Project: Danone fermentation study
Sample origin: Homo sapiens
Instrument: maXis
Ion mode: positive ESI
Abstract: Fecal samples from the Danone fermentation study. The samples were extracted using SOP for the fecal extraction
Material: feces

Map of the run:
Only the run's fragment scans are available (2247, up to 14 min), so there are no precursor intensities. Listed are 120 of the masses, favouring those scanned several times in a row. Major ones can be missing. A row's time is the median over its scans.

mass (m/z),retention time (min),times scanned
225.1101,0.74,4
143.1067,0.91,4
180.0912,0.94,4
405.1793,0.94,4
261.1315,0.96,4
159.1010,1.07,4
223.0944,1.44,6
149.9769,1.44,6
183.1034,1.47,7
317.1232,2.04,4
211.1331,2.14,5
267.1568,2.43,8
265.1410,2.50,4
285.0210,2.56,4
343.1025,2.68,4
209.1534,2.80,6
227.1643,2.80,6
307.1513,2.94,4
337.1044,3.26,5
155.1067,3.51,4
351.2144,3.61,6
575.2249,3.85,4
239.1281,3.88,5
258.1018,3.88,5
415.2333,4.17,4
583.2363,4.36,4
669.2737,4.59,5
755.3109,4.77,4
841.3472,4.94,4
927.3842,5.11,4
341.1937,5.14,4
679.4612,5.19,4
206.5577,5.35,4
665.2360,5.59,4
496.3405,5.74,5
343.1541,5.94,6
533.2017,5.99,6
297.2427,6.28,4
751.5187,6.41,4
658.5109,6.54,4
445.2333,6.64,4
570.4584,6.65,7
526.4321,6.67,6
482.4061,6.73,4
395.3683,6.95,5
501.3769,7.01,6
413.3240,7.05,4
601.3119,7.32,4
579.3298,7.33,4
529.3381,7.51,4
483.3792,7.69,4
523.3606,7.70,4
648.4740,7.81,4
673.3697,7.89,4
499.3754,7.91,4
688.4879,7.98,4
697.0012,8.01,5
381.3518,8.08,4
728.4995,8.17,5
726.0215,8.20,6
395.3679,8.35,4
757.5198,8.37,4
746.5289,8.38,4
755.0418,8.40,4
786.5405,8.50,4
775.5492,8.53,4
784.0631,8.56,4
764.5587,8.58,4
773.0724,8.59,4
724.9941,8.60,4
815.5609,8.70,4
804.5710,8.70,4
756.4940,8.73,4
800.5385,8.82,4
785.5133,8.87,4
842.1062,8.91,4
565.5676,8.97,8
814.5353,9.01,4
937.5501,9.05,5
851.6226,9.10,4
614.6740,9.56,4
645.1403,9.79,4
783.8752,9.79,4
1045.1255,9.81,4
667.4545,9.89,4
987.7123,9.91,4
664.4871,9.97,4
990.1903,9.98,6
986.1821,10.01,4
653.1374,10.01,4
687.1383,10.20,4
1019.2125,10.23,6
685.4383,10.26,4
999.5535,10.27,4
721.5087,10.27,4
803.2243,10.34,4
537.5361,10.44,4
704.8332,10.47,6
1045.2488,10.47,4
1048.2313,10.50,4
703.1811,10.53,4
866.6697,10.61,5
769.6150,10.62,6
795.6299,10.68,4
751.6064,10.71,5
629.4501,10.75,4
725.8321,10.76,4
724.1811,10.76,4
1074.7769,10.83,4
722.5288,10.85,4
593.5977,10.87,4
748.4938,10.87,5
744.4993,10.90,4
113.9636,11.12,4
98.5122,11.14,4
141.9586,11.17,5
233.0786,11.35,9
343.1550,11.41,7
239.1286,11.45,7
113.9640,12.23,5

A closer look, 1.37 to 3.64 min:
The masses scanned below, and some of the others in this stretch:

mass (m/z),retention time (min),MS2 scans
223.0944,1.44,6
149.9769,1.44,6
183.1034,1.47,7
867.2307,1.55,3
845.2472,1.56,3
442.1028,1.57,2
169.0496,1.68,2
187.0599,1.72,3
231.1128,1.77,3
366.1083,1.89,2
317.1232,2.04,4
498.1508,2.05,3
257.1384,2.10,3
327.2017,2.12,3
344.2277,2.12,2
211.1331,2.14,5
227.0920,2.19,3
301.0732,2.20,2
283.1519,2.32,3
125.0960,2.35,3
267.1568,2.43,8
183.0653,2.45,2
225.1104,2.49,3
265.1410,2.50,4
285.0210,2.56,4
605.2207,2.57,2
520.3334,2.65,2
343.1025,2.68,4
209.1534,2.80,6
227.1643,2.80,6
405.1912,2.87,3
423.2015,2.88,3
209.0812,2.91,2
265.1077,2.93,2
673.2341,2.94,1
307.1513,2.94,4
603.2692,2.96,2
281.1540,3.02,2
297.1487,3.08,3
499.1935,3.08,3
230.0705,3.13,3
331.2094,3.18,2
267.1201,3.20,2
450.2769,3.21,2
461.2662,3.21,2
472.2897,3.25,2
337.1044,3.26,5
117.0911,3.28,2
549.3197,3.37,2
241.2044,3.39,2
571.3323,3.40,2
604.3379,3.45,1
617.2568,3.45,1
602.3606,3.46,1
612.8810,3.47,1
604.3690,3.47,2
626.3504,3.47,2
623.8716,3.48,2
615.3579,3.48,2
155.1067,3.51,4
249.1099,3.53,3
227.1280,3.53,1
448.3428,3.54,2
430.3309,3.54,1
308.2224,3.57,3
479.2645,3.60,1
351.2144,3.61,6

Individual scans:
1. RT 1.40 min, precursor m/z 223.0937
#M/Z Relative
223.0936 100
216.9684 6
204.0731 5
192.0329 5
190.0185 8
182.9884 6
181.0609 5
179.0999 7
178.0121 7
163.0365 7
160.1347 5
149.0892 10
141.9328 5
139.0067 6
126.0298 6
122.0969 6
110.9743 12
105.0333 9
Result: Tentative composition C10H16NaO4+. This scan alone may not settle the call.

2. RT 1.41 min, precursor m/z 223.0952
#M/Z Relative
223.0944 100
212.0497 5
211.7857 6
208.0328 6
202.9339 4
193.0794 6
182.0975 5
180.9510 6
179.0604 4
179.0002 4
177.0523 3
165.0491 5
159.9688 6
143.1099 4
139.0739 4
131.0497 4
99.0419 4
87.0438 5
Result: Tentative composition C10H16NaO4+. This scan alone may not settle the call.

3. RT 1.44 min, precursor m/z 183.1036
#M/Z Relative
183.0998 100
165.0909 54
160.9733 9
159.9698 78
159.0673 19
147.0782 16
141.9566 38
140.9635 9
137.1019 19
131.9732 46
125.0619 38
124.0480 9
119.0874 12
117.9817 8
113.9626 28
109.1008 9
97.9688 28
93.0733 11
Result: Likely inorganic or metal-containing ion. This scan alone may not settle the call. Estimated probability 0.78.

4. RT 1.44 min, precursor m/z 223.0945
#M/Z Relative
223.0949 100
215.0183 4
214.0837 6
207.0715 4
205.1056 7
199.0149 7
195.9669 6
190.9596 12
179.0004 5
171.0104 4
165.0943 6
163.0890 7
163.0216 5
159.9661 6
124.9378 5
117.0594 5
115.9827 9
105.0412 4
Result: Tentative composition C10H16NaO4+. This scan alone may not settle the call.

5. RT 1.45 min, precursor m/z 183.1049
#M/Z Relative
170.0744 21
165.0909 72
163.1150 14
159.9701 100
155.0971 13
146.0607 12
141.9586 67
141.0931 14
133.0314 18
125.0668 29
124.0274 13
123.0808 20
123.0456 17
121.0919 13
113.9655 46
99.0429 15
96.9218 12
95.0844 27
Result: Likely inorganic or metal-containing ion. This scan alone may not settle the call. Estimated probability 0.72.

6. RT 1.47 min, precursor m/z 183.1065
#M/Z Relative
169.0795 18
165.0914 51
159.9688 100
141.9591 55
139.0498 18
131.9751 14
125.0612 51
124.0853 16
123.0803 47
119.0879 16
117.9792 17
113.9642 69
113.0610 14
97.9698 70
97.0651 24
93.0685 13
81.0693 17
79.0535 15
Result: Likely inorganic or metal-containing ion. This scan alone may not settle the call. Estimated probability 0.77.

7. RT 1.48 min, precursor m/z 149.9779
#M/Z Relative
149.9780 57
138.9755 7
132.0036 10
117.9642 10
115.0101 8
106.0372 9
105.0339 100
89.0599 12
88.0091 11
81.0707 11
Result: No formula scored well. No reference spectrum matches.

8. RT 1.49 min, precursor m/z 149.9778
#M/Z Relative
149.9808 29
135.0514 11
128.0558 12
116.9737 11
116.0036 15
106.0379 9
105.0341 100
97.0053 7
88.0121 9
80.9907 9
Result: Tentative composition C4H5ClNOS+.

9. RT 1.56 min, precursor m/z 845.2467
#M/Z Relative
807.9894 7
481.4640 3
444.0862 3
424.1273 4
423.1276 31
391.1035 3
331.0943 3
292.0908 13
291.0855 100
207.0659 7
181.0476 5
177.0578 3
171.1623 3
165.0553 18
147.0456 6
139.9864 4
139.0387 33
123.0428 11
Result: Ion formula C40H45O20+; adduct and structure open. Estimated probability 0.94. Class: Flavonoids.
Annotated peaks:
139.0387: C7H7O3+
165.0553: C9H9O3+
207.0659: C11H11O4+
291.0855: C15H15O6+
423.1276: C20H23O10+

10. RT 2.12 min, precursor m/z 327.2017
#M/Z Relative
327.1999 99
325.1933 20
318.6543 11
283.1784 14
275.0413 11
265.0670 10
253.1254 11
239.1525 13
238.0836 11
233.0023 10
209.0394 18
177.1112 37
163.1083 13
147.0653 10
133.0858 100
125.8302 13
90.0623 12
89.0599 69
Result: Tentatively heptaethylene glycol, OCCOCCOCCOCCOCCOCCOCCO (C14H30O8, [M+H]+). Estimated probability 0.58.
Annotated peaks:
89.0599: C4H9O2+
133.0858: C6H13O3+
147.0653: C6H11O4+
177.1112: C8H17O4+
Possible structures for C14H30O8 [M+H]+ (probability):
heptaethylene glycol, OCCOCCOCCOCCOCCOCCOCCO: 0.58
other: 0.42

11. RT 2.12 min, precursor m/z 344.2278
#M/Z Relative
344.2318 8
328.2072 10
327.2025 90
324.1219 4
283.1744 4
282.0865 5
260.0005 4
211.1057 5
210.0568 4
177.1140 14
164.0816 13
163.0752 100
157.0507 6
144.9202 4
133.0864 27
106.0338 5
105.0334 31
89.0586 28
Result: Appears at about the same time as scan 10, and the two masses fit one molecule, C14H30O8, as [M+H]+ there and [M+NH4]+ here. [M+NH4]+ of C14H30O8, probably heptaethylene glycol, OCCOCCOCCOCCOCCOCCOCCO. Estimated probability 0.85.
Annotated peaks:
89.0586: C4H9O2+ (piece *CCOCCO)
105.0334: C7H5O+
133.0864: C6H13O3+ (piece *CCOCCOCCO)
163.0752: C10H11O2+
177.1140: C11H15NO+•
283.1744: C12H27O7+ (piece *OCCOCCOCCOCCOCCOCCO)
327.2025: C14H31O8+ loss of NH3
Possible structures for C14H30O8 [M+NH4]+ (probability):
heptaethylene glycol, OCCOCCOCCOCCOCCOCCOCCO: 0.85
other: 0.15

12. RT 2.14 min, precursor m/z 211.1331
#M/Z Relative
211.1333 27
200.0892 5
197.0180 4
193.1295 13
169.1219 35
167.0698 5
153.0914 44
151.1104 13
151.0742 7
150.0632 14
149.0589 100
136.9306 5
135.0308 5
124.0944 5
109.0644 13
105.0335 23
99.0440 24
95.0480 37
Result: C12H19O3+; most likely C12H18O3 as [M+H]+. No structure assigned. Estimated probability 0.87.
Annotated peaks:
99.0440: C5H7O2+
105.0335: C7H5O+
109.0644: C7H9O+
149.0589: C9H9O2+
151.0742: C9H11O2+ loss of C3H8O
153.0914: C9H13O2+ loss of C3H6O
167.0698: C9H11O3+ loss of C3H8
169.1219: C10H17O2+ loss of C2H2O
211.1333: C12H19O3+ precursor

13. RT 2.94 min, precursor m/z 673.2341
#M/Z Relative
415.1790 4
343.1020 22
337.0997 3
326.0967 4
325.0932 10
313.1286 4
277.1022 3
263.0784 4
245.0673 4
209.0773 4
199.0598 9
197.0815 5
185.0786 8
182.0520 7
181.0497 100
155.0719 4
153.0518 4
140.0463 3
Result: C30H41O17+; most likely C30H40O17 as [M+H]+. No structure assigned. Estimated probability 0.94. Class: Tannins.
Annotated peaks:
181.0497: C9H9O4+
197.0815: C10H13O4+
199.0598: C9H11O5+
313.1286: C15H21O7+
325.0932: C15H17O8+
343.1020: C15H19O9+

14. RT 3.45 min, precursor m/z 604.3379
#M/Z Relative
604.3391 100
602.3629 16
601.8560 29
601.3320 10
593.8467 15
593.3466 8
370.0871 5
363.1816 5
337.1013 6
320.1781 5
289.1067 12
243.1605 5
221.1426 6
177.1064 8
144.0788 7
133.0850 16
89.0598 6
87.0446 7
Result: Fragments with one fitting formula: 89.0598 C4H9O2+, 87.0446 C4H7O2+. Commonly read as 89.0598 (polyethylene glycol unit), though other structures fit. No formula scored well. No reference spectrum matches.

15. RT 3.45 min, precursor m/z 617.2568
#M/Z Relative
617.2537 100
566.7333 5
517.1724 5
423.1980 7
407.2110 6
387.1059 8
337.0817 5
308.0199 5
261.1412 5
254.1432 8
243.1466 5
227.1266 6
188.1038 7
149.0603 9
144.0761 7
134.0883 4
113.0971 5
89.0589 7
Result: Tentative composition C30H42NaO12+. This scan alone may not settle the call.

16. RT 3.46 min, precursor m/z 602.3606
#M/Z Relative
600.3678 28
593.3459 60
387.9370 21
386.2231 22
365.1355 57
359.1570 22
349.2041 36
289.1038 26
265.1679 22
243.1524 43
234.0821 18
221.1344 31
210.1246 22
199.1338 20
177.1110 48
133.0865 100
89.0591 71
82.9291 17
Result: Fragments with one fitting formula: 133.0865 C6H13O3+, 89.0591 C4H9O2+. Commonly read as 133.0865 (polyethylene glycol unit), 89.0591 (polyethylene glycol unit), though other structures fit. No formula scored well. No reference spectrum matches.

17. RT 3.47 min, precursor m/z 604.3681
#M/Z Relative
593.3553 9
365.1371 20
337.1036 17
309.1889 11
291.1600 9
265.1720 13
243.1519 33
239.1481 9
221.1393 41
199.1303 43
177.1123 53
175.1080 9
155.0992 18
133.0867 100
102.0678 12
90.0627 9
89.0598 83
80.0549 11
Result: Ion formula C30H54NO11+; adduct and structure open. This scan alone may not settle the call. Estimated probability 0.96.
Annotated peaks:
89.0598: C4H9O2+
133.0867: C6H13O3+
177.1123: C8H17O4+
221.1393: C10H21O5+
239.1481: C10H23O6+
291.1600: C17H23O4+
309.1889: C14H29O7+

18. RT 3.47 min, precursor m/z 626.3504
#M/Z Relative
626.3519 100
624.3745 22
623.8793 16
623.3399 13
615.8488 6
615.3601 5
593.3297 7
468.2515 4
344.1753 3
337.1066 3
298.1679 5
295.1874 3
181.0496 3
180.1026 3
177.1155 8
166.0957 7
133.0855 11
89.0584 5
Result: Ion formula C30H53NNaO11+; adduct and structure open. This ion alone may not settle the call.

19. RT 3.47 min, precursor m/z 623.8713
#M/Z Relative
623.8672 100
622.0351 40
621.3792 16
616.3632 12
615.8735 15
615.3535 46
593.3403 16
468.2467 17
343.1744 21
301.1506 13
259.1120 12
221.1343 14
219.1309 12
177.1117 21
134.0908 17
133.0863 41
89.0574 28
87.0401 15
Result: Fragments with one fitting formula: 133.0863 C6H13O3+. Commonly read as 133.0863 (polyethylene glycol unit), though other structures fit. No formula scored well. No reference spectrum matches.

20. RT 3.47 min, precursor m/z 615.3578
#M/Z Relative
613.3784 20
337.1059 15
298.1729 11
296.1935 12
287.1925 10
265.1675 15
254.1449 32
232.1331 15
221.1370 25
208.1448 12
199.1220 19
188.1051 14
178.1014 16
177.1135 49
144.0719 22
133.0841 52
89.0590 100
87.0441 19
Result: Fragments with one fitting formula: 89.0590 C4H9O2+, 87.0441 C4H7O2+. Commonly read as 89.0590 (polyethylene glycol unit), though other structures fit. No formula scored well. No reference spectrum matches.

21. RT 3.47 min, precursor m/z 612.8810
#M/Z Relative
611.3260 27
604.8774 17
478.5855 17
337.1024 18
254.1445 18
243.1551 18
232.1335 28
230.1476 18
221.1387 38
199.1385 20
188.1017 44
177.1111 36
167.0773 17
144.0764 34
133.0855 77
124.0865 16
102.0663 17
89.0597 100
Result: Fragments with one fitting formula: 144.0764 C5H10N3O2+, 124.0865 C6H10N3+, 89.0597 C4H9O2+. Commonly read as 89.0597 (polyethylene glycol unit), though other structures fit. No formula scored well. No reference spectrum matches.

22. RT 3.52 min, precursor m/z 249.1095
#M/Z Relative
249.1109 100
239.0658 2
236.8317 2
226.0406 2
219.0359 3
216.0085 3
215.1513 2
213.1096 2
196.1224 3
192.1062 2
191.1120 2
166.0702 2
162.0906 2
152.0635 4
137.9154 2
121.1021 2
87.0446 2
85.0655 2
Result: Tentative composition C12H18NaO4+. This scan alone may not settle the call.

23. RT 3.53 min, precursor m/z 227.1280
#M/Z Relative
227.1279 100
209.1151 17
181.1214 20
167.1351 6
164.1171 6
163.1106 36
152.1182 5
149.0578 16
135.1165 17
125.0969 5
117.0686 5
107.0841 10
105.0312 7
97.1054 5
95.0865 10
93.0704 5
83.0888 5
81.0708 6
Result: Tentative composition C12H19O4+.

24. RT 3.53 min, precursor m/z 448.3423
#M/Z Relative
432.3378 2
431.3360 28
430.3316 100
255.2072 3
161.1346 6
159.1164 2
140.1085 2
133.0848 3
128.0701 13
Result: Tentative composition C27H46NO4+. Estimated probability 0.89. Class: Steroids and steroid derivatives. This scan alone may not settle the call.
Annotated peaks:
128.0701: C6H10NO2+
430.3316: C27H44NO3+ loss of H2O

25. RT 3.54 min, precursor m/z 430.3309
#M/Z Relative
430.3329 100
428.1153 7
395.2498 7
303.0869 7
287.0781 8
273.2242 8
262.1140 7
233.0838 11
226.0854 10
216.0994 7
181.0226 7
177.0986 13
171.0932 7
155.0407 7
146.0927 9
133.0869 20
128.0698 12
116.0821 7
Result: Tentative composition C27H44NO3+. This scan alone may not settle the call.

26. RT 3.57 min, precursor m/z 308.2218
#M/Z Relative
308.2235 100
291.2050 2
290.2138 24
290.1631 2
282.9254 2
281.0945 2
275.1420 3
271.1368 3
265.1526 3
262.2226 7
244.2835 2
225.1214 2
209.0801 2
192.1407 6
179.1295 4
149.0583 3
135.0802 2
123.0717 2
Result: Ion formula C18H30NO3+; adduct and structure open.

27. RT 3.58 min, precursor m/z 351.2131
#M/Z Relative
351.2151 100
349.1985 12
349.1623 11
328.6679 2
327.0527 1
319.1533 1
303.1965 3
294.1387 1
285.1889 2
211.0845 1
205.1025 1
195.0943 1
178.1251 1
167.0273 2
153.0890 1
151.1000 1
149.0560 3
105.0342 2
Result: Tentative composition C18H32NaO5+. This scan alone may not settle the call.

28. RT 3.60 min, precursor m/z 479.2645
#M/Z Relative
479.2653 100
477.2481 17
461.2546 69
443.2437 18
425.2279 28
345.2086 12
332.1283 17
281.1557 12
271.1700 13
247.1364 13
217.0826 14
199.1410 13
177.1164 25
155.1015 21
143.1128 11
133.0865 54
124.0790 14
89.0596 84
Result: Tentative composition C26H39O8+.

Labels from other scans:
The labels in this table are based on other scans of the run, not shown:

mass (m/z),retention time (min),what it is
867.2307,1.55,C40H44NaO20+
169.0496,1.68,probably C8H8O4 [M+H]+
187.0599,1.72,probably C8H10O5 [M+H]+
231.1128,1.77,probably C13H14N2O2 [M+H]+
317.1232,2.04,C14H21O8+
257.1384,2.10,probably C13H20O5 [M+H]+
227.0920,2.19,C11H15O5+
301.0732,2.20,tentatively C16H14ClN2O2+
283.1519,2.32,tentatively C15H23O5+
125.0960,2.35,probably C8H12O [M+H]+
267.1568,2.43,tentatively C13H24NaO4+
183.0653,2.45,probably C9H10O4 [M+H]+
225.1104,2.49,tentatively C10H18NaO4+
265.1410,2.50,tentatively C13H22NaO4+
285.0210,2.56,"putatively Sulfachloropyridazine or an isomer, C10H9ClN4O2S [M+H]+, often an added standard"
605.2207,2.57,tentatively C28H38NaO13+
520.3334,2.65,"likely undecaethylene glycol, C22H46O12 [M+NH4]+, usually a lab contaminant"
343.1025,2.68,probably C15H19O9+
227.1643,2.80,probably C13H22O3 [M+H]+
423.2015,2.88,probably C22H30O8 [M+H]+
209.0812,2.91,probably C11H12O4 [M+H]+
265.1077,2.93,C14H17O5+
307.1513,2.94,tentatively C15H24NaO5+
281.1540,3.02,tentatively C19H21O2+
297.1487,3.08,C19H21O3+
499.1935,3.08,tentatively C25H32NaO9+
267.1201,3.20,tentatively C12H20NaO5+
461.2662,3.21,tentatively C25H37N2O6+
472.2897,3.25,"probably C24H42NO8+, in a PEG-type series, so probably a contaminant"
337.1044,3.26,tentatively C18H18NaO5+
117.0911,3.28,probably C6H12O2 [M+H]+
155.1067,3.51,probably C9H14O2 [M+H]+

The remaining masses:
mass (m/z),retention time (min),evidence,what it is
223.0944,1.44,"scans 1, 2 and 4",tentatively C10H16NaO4+
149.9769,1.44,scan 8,tentatively C4H5ClNOS+
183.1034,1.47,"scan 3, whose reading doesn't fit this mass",unknown
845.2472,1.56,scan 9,C40H45O20+
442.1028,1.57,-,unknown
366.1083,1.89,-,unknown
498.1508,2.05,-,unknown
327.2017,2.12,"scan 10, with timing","probably [M+H]+ of the molecule that gives 344.2277 (likely heptaethylene glycol), usually a lab contaminant"
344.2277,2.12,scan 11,"likely heptaethylene glycol, C14H30O8 [M+NH4]+, usually a lab contaminant"
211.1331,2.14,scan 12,probably C12H18O3 [M+H]+
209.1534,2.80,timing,probably [M+H-H2O]+ of the molecule that gives 227.1643 (C13H22O3)
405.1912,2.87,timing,probably [M+H-H2O]+ of the molecule that gives 423.2015 (C22H30O8)
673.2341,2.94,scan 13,probably C30H40O17 [M+H]+
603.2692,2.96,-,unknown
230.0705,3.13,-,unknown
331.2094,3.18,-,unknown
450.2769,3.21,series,"probably a PEG-type polymer or detergent, one of a series 44.026 Da apart in neutral mass"
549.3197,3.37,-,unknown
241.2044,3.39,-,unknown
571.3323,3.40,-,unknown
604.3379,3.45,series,"probably a PEG-type polymer or detergent, one of a series 44.026 Da apart in neutral mass"
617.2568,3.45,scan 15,tentatively C30H42NaO12+
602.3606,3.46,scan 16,unknown
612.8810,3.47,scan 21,unknown
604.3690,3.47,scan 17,"probably C30H54NO11+, in a PEG-type series, so probably a contaminant"
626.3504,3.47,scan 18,"probably C30H53NNaO11+, in a PEG-type series, so probably a contaminant"
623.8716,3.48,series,"probably a PEG-type polymer or detergent, one of a series 44.026 Da apart in neutral mass"
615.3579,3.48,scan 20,unknown
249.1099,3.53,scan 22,tentatively C12H18NaO4+
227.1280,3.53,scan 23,tentatively C12H19O4+
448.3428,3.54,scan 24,tentatively C27H46NO4+
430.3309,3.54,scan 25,tentatively C27H44NO3+
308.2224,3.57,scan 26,probably C18H30NO3+
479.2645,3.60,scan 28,tentatively C26H39O8+
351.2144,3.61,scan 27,tentatively C18H32NaO5+

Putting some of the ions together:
- At 2.12 min, 2 masses probably come from one molecule, likely heptaethylene glycol (C14H30O8), usually a lab contaminant: 344.2277 [M+NH4]+ and 327.2017 [M+H]+.
- At 2.80 min, 2 masses probably come from one molecule, C13H22O3: 227.1643 [M+H]+ and 209.1534 [M+H-H2O]+.
- At 2.88 min, 2 masses probably come from one molecule, C22H30O8: 423.2015 [M+H]+ and 405.1912 [M+H-H2O]+.